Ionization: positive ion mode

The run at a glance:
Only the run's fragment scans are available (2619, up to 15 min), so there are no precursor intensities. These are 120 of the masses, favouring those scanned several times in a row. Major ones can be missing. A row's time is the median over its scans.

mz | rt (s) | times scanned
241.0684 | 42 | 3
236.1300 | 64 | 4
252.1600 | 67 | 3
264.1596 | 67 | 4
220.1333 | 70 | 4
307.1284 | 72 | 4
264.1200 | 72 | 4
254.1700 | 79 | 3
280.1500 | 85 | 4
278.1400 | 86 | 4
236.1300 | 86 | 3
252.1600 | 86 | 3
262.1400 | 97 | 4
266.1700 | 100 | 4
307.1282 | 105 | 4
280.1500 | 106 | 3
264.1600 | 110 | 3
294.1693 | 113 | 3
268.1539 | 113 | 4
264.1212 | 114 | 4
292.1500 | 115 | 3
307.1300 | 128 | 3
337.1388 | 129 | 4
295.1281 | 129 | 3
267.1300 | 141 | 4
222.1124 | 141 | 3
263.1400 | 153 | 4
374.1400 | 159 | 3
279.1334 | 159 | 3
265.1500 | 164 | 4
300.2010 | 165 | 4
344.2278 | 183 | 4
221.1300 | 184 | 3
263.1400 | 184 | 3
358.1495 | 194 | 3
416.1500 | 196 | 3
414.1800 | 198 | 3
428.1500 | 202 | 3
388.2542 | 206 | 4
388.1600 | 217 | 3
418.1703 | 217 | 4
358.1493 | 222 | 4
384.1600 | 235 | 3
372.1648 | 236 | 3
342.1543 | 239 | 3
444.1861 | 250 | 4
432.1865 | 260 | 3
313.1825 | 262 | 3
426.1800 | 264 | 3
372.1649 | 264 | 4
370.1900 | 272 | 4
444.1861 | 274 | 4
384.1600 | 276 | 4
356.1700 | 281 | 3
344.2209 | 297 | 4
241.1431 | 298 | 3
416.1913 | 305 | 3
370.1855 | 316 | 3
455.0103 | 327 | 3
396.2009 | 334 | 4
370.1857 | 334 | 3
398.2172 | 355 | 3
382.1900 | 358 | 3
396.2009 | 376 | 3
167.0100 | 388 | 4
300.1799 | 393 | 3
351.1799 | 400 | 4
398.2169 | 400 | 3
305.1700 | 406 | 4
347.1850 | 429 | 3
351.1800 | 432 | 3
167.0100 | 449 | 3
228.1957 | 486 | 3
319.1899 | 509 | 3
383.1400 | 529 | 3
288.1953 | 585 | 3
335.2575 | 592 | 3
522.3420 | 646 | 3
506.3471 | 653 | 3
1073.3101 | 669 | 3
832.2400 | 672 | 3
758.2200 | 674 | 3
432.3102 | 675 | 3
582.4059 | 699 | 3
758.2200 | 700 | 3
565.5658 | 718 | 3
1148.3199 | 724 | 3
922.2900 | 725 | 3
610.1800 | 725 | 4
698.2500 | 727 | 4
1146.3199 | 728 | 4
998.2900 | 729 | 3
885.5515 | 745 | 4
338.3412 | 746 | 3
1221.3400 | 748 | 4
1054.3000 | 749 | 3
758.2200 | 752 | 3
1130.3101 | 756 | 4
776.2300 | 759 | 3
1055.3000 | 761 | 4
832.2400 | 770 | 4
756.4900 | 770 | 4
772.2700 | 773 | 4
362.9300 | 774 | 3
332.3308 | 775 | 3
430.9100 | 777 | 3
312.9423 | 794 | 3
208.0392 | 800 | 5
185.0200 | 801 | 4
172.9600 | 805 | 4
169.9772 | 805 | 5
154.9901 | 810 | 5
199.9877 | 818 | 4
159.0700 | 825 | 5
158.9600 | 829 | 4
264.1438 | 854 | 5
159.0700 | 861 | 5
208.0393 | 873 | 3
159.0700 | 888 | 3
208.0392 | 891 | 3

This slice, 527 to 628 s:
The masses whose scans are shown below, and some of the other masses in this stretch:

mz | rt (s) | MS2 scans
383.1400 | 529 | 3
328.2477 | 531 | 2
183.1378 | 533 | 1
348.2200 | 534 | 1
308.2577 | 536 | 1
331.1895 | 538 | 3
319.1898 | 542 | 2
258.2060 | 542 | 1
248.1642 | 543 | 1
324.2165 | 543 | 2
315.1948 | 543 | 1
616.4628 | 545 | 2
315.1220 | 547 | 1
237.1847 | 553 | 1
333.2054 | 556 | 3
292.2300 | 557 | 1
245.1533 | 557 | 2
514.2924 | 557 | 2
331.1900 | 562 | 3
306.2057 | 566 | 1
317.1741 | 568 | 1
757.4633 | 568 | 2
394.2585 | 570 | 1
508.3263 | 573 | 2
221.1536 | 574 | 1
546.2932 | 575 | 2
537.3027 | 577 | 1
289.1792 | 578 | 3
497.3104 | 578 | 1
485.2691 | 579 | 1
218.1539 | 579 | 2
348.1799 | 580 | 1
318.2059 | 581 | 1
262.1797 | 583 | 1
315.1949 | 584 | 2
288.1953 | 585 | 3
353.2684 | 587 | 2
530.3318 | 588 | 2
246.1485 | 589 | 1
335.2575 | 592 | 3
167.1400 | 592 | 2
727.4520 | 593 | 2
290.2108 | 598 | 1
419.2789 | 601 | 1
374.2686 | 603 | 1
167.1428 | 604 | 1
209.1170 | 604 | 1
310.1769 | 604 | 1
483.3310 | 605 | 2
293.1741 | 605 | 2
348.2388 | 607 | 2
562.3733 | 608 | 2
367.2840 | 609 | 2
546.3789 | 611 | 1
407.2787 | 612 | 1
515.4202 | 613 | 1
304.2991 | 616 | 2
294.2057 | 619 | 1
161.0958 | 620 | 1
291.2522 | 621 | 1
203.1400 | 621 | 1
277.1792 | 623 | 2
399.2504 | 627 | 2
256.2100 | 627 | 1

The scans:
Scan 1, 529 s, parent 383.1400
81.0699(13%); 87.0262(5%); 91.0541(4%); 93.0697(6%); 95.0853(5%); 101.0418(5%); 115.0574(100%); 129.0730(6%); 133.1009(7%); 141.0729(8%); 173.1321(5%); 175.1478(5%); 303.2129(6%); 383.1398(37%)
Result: Small ions: 133.1009 C10H13+, 95.0853 C7H11+, 93.0697 C7H9+, 81.0699 C6H9+.

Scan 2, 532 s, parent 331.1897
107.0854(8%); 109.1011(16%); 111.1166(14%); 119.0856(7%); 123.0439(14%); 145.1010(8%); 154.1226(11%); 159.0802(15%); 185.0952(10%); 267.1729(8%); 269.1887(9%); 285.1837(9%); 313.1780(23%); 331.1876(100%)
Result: Neutral losses: H2O to 313.1780, CH2O2 to 285.1837, CH2O2 + H2O to 267.1729. Small ions: 154.1226 C9H16NO+, 145.1010 C11H13+, 123.0439 C7H7O2+, 119.0856 C9H11+, 111.1166 C8H15+, 109.1011 C8H13+, 107.0854 C8H11+.

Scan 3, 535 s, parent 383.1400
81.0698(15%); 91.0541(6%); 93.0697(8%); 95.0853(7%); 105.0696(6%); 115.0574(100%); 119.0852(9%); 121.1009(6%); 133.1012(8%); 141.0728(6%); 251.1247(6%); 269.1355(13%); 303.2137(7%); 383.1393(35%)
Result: Small ions: 133.1012 C10H13+, 121.1009 C9H13+, 119.0852 C9H11+, 105.0696 C8H9+, 95.0853 C7H11+, 93.0697 C7H9+, 91.0541 C7H7+, 81.0698 C6H9+.

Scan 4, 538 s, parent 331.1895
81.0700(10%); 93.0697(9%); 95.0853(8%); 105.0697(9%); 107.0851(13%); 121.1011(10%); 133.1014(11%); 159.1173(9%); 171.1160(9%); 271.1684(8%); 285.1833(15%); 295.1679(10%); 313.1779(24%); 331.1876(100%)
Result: Neutral losses: H2O to 313.1779, 2 H2O to 295.1679, CH2O2 to 285.1833, C2H4O2 to 271.1684. Small ions: 171.1160 C13H15+, 133.1014 C10H13+, 121.1011 C9H13+, 107.0851 C8H11+, 105.0697 C8H9+, 95.0853 C7H11+, 93.0697 C7H9+, 81.0700 C6H9+.

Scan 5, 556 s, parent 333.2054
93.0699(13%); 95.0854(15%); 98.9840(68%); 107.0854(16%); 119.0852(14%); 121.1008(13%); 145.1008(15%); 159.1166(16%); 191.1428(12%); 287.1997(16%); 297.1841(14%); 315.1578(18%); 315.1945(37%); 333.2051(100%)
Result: Composition C20H29O4+; not identified further.
Annotated peaks:
  93.0699 C7H9+
  95.0854 C7H11+
  107.0854 C8H11+
  119.0852 C9H11+
  121.1008 C9H13+
  145.1008 C11H13+ (C9H16O4 lost)
  159.1166 C12H15+ (C8H14O4 lost)
  191.1428 C13H19O+ (C7H10O3 lost)
  287.1997 C19H27O2+ (CH2O2 lost)
  297.1841 C20H25O2+ (2 H2O lost)
  315.1945 C20H27O3+ (H2O lost)
  333.2051 precursor

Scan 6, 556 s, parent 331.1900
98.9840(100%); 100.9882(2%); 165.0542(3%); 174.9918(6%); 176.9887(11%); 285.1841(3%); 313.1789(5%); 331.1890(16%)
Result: Composition C20H27O4+; not identified further. A better scan would help confirm this. Much of the strong signal is not assigned to this ion.

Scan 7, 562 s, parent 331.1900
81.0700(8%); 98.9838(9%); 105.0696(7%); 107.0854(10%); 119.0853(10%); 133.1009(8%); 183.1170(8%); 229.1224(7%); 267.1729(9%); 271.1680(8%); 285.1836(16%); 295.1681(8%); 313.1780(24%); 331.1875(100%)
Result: Neutral losses: H2O to 313.1780, CH2O2 to 285.1836, C2H4O2 to 271.1680, CH2O2 + H2O to 267.1729. Small ions: 133.1009 C10H13+, 119.0853 C9H11+, 107.0854 C8H11+, 105.0696 C8H9+, 81.0700 C6H9+.

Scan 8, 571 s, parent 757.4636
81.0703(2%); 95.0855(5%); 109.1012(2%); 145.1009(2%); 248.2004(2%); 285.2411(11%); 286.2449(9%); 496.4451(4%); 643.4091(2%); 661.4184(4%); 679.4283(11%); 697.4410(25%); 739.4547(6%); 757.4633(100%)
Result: Best ion formula, uncertain: C42H65N2O10+. A better scan would help confirm this.
Annotated peaks:
  81.0703 C6H9+
  95.0855 C7H11+
  109.1012 C8H13+
  145.1009 C11H13+
  248.2004 C16H26NO+
  285.2411 C17H33O3+
  643.4091 C40H55N2O5+
  661.4184 C40H57N2O6+
  697.4410 C40H61N2O8+ (C2H4O2 lost)
  757.4633 precursor

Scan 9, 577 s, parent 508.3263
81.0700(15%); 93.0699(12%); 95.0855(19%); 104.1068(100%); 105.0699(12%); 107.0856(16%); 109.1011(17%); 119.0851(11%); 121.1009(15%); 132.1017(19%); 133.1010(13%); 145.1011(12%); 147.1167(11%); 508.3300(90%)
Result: Formula candidates: C28H46NO7+, score 0.89. Under C28H46NO7+: peaks explained: 147.1167 C11H15+, 145.1011 C11H13+, 133.1010 C10H13+, 132.1017 C6H14NO2+, 121.1009 C9H13+, 119.0851 C9H11+, 109.1011 C8H13+, 107.0856 C8H11+, 105.0699 C8H9+, 104.1068 C5H14NO+, 95.0855 C7H11+, 93.0699 C7H9+, 81.0700 C6H9+.

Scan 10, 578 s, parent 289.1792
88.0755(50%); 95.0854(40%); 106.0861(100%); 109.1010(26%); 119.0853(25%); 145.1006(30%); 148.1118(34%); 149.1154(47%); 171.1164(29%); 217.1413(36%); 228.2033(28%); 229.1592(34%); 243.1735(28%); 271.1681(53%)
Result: Best ion formula, uncertain: C18H25O3+.
Annotated peaks:
  95.0854 C7H11+ (C11H14O3 lost)
  109.1010 C8H13+ (C10H12O3 lost)
  119.0853 C9H11+ (C9H14O3 lost)
  145.1006 C11H13+ (C7H12O3 lost)
  171.1164 C13H15+ (C5H10O3 lost)
  229.1592 C16H21O+ (C2H4O2 lost)
  243.1735 C17H23O+ (CH2O2 lost)
  271.1681 C18H23O2+ (H2O lost)

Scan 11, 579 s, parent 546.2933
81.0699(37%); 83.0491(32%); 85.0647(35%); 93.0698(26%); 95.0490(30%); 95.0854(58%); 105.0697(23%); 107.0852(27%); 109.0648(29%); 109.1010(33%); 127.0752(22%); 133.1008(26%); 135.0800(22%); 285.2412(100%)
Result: Best ion formula, uncertain: C23H48NO11S+.
Annotated peaks:
  81.0699 C6H9+
  83.0491 C5H7O+
  85.0647 C5H9O+
  93.0698 C7H9+
  95.0490 C6H7O+
  95.0854 C7H11+
  105.0697 C8H9+
  107.0852 C8H11+
  109.0648 C7H9O+
  109.1010 C8H13+
  127.0752 C7H11O2+
  133.1008 C10H13+
  135.0800 C9H11O+
  285.2412 C17H33O3+

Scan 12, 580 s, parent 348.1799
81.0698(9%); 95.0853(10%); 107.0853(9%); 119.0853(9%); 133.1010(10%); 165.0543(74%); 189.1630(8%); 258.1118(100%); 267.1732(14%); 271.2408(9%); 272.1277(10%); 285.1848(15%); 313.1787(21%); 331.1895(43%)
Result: Composition C19H26NO5+; not identified further.
Annotated peaks:
  81.0698 C6H9+
  95.0853 C7H11+
  107.0853 C8H11+
  119.0853 C9H11+
  133.1010 C10H13+
  165.0543 C9H9O3+ (C10H17NO2 lost)
  189.1630 C14H21+ (C5H5NO5 lost)
  258.1118 C15H16NO3+ (C4H10O2 lost)
  272.1277 C16H18NO3+ (C3H8O2 lost)

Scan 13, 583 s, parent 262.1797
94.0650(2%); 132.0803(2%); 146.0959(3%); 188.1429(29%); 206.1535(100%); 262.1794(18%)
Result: Composition C16H24NO2+; not identified further.
Annotated peaks:
  188.1429 C13H18N+ (C3H6O2 lost)
  206.1535 C13H20NO+ (C3H4O lost)
  262.1794 precursor

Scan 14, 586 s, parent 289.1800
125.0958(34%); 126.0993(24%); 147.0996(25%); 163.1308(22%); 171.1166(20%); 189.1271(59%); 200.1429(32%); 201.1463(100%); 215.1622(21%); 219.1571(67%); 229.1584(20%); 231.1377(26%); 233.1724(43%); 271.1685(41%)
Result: Neutral losses: H2O to 271.1685, C2H4O2 to 229.1584. Small ions: 171.1166 C13H15+, 125.0958 C8H13O+.

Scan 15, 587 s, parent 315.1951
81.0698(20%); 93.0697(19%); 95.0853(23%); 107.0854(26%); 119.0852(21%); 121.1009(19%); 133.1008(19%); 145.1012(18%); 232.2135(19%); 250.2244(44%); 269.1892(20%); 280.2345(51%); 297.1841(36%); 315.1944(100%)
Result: Composition C20H27O3+; not identified further.
Annotated peaks:
  81.0698 C6H9+
  93.0697 C7H9+
  95.0853 C7H11+
  107.0854 C8H11+
  119.0852 C9H11+ (C11H16O3 lost)
  121.1009 C9H13+ (C11H14O3 lost)
  133.1008 C10H13+ (C10H14O3 lost)
  145.1012 C11H13+ (C9H14O3 lost)
  269.1892 C19H25O+ (CH2O2 lost)
  297.1841 C20H25O2+ (H2O lost)
  315.1944 precursor

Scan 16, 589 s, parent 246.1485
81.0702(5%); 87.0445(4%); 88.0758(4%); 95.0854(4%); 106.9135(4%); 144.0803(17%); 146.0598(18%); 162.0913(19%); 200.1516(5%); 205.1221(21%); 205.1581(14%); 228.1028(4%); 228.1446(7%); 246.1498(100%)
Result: Composition C15H20NO2+; not identified further.
Annotated peaks:
  81.0702 C6H9+ (C9H11NO2 lost)
  87.0445 C4H7O2+ (C11H13N lost)
  88.0758 C4H10NO+ (C11H10O lost)
  95.0854 C7H11+ (C8H9NO2 lost)
  144.0803 C10H10N+ (C5H10O2 lost)
  146.0598 C9H8NO+ (C6H12O lost)
  162.0913 C10H12NO+ (C5H8O lost)
  205.1221 C13H17O2+ (C2H3N lost)
  246.1498 precursor

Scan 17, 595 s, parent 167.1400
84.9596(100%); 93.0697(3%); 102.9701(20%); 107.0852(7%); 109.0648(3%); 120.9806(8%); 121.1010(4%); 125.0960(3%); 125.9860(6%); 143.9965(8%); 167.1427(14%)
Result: Best ion formula, uncertain: C11H19O+. Much of the strong signal is not assigned to this ion.

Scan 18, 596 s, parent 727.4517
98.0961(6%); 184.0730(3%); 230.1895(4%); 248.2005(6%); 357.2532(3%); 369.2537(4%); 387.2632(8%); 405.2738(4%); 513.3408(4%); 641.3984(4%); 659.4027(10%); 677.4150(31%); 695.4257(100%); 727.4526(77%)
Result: Neutral losses: CH4O to 695.4257. Small ions: 98.0961 C6H12N+. Formula candidates: C41H63N2O9+, score 0.24.

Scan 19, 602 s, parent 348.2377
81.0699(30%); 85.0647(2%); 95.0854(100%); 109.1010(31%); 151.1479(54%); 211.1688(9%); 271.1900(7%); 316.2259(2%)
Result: Composition C17H34NO6+; not identified further.
Annotated peaks:
  81.0699 C6H9+
  95.0854 C7H11+
  109.1010 C8H13+
  151.1479 C11H19+ (C6H15NO6 lost)
  211.1688 C13H23O2+ (C4H11NO4 lost)
  271.1900 C15H27O4+ (C2H7NO2 lost)

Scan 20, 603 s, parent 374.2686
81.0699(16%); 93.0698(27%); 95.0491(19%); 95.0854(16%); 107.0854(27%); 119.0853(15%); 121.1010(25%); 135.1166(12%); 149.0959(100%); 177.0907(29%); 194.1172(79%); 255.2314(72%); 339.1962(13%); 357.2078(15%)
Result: Composition C23H36NO3+; not identified further.
Annotated peaks:
  81.0699 C6H9+
  93.0698 C7H9+
  95.0491 C6H7O+
  95.0854 C7H11+
  107.0854 C8H11+
  119.0853 C9H11+
  121.1010 C9H13+
  135.1166 C10H15+
  149.0959 C10H13O+
  177.0907 C11H13O2+ (C12H23NO lost)
  194.1172 C11H16NO2+ (C12H20O lost)
  255.2314 C16H31O2+ (C7H5NO lost)

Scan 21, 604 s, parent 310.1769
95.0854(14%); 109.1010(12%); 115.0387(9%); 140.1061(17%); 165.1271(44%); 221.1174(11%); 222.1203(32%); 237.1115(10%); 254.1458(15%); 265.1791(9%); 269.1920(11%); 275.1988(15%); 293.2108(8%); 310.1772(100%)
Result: Composition C18H25NNaO2+; not identified further. Another ion of the same compound would help confirm this.
Annotated peaks:
  95.0854 C7H11+
  109.1010 C8H13+
  115.0387 C6H6NNa+•
  140.1061 C8H14NO+ (C10H11NaO lost)
  165.1271 C11H17O+ (C7H8NNaO lost)
  221.1174 C14H16NNa+•
  237.1115 C14H16NNaO+•
  265.1791 C17H24NNa+•
  310.1772 precursor

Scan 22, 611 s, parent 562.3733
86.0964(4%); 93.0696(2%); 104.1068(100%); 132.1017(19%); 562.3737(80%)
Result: Tentatively LDGCC 22:6, CCC=CCC=CCC=CCC=CCC=CCC=CCCC(=O)OCC(O)COC(OCC[N+](C)(C)C)C(=O)[O-] or a related isomer (C32H51NO7, [M+H]+).
Annotated peaks:
  86.0964 C5H12N+
  104.1068 C5H14NO+
  132.1017 C6H14NO2+
  562.3737 precursor

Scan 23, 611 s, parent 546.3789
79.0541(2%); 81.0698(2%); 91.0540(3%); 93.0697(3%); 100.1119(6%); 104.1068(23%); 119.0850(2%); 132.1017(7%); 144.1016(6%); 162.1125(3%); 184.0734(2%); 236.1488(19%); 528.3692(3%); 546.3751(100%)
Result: LDGTS 22:6, C32H51NO6, [M+H]+; lyso-DGTS or lyso-DGTA betaine lipid by its class-specific fragments.
Annotated peaks:
  79.0541 C6H7+
  81.0698 C6H9+
  91.0540 C7H7+
  93.0697 C7H9+
  100.1119 C6H14N+
  119.0850 C9H11+
  132.1017 C6H14NO2+
  144.1016 C7H14NO2+
  162.1125 C7H16NO3+
  236.1488 C10H22NO5+
  528.3692 C32H50NO5+ (H2O lost)
  546.3751 precursor

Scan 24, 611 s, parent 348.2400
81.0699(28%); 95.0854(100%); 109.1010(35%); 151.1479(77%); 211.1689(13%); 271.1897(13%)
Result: Small ions: 151.1479 C11H19+, 109.1010 C8H13+, 95.0854 C7H11+, 81.0699 C6H9+.

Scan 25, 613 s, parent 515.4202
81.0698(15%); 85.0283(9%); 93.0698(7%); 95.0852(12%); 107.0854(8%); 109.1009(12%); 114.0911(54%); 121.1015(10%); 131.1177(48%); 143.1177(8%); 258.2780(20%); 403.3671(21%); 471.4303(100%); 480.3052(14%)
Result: Ion C32H55N2O3+, likely [M+H]+ of C32H54N2O3; structure open.
Annotated peaks:
  81.0698 C6H9+
  85.0283 C4H5O2+
  93.0698 C7H9+
  95.0852 C7H11+
  107.0854 C8H11+
  109.1009 C8H13+
  114.0911 C6H12NO+
  121.1015 C9H13+
  131.1177 C6H15N2O+
  143.1177 C7H15N2O+
  258.2780 C16H36NO+
  403.3671 C26H47N2O+ (C6H8O2 lost)
  471.4303 C31H55N2O+ (CO2 lost)

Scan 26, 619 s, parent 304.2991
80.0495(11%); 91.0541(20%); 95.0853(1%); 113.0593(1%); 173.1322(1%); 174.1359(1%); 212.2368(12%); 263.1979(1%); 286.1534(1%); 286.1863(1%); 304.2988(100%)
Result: Benzododecinium, CCCCCCCCCCCC[N+](C)(C)Cc1ccccc1 or a close isomer (C21H38N, [M]+).
Annotated peaks:
  80.0495 C5H6N+
  91.0541 C7H7+
  212.2368 C14H30N+ (C7H8 lost)
  304.2988 precursor

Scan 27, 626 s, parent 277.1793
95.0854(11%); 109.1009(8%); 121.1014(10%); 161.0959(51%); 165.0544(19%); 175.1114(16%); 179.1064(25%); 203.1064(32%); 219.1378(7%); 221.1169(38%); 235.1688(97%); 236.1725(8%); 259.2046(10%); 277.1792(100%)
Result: Composition C17H25O3+; not identified further.
Annotated peaks:
  95.0854 C7H11+ (C10H14O3 lost)
  109.1009 C8H13+ (C9H12O3 lost)
  121.1014 C9H13+ (C8H12O3 lost)
  161.0959 C11H13O+ (C6H12O2 lost)
  165.0544 C9H9O3+ (C8H16 lost)
  175.1114 C12H15O+ (C5H10O2 lost)
  179.1064 C11H15O2+ (C6H10O lost)
  203.1064 C13H15O2+ (C4H10O lost)
  219.1378 C14H19O2+ (C3H6O lost)
  221.1169 C13H17O3+ (C4H8 lost)
  235.1688 C15H23O2+ (C2H2O lost)
  277.1792 precursor

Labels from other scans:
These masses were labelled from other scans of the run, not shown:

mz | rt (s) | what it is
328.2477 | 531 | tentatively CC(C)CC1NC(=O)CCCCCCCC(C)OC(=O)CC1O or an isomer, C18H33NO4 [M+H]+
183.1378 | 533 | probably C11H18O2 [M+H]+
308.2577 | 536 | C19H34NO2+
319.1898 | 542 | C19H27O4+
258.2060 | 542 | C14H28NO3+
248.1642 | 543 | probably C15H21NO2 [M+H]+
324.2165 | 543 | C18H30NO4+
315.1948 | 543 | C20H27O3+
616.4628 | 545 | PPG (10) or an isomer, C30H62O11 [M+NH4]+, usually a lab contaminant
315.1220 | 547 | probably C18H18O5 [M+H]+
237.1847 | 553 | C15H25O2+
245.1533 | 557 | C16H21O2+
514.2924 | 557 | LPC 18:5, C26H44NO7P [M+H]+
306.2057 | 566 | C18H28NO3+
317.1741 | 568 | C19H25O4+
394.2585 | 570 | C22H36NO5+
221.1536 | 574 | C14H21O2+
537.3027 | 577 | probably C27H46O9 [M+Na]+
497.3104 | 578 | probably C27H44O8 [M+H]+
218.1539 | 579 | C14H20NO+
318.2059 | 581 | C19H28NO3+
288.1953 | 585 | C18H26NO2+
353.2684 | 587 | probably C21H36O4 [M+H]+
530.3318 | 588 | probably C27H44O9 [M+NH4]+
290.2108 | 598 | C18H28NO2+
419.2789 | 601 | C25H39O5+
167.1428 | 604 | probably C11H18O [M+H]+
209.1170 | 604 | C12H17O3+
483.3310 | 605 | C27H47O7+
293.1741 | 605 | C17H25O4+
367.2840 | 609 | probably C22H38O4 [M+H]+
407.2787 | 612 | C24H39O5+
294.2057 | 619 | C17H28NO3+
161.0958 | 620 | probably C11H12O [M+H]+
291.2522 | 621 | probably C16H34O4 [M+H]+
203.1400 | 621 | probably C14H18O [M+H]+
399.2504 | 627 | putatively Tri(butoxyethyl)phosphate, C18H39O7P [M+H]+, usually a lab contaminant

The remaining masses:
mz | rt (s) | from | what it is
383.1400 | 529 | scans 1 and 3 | unknown
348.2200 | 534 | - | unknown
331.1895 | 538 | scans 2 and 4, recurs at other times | unknown (perhaps background, or a peak's tail)
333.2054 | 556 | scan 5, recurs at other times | C20H29O4+ (perhaps background, or a peak's tail)
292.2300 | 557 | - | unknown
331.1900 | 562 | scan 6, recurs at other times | probably C20H27O4+ (the spectrum may be mixed) (perhaps background, or a peak's tail)
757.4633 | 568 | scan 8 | tentatively C42H65N2O10+
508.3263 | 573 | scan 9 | unknown
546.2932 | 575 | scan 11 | tentatively C23H48NO11S+
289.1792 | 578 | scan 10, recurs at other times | tentatively C18H25O3+ (perhaps background, or a peak's tail)
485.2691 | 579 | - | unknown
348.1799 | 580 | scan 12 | C19H26NO5+
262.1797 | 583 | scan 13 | C16H24NO2+
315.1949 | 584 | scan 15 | C20H27O3+
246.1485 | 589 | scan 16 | C15H20NO2+
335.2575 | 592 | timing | probably [M+H-H2O]+ of the molecule that gives 353.2684 (C21H36O4)
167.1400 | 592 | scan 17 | tentatively C11H19O+ (the spectrum may be mixed)
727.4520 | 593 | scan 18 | unknown
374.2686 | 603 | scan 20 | C23H36NO3+
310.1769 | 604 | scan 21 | probably C18H25NNaO2+
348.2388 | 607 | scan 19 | C17H34NO6+
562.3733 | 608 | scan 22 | tentatively LDGCC 22:6 or an isomer, C32H51NO7 [M+H]+
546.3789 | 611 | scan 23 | LDGTS 22:6, C32H51NO6 [M+H]+
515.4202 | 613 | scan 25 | probably C32H54N2O3 [M+H]+
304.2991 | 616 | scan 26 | Benzododecinium or an isomer, C21H38N [M]+, usually a lab contaminant
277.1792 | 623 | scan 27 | C17H25O3+
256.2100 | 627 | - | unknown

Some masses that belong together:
- At 587 s, 2 masses probably come from one molecule, C21H36O4: 353.2684 [M+H]+ and 335.2575 [M+H-H2O]+.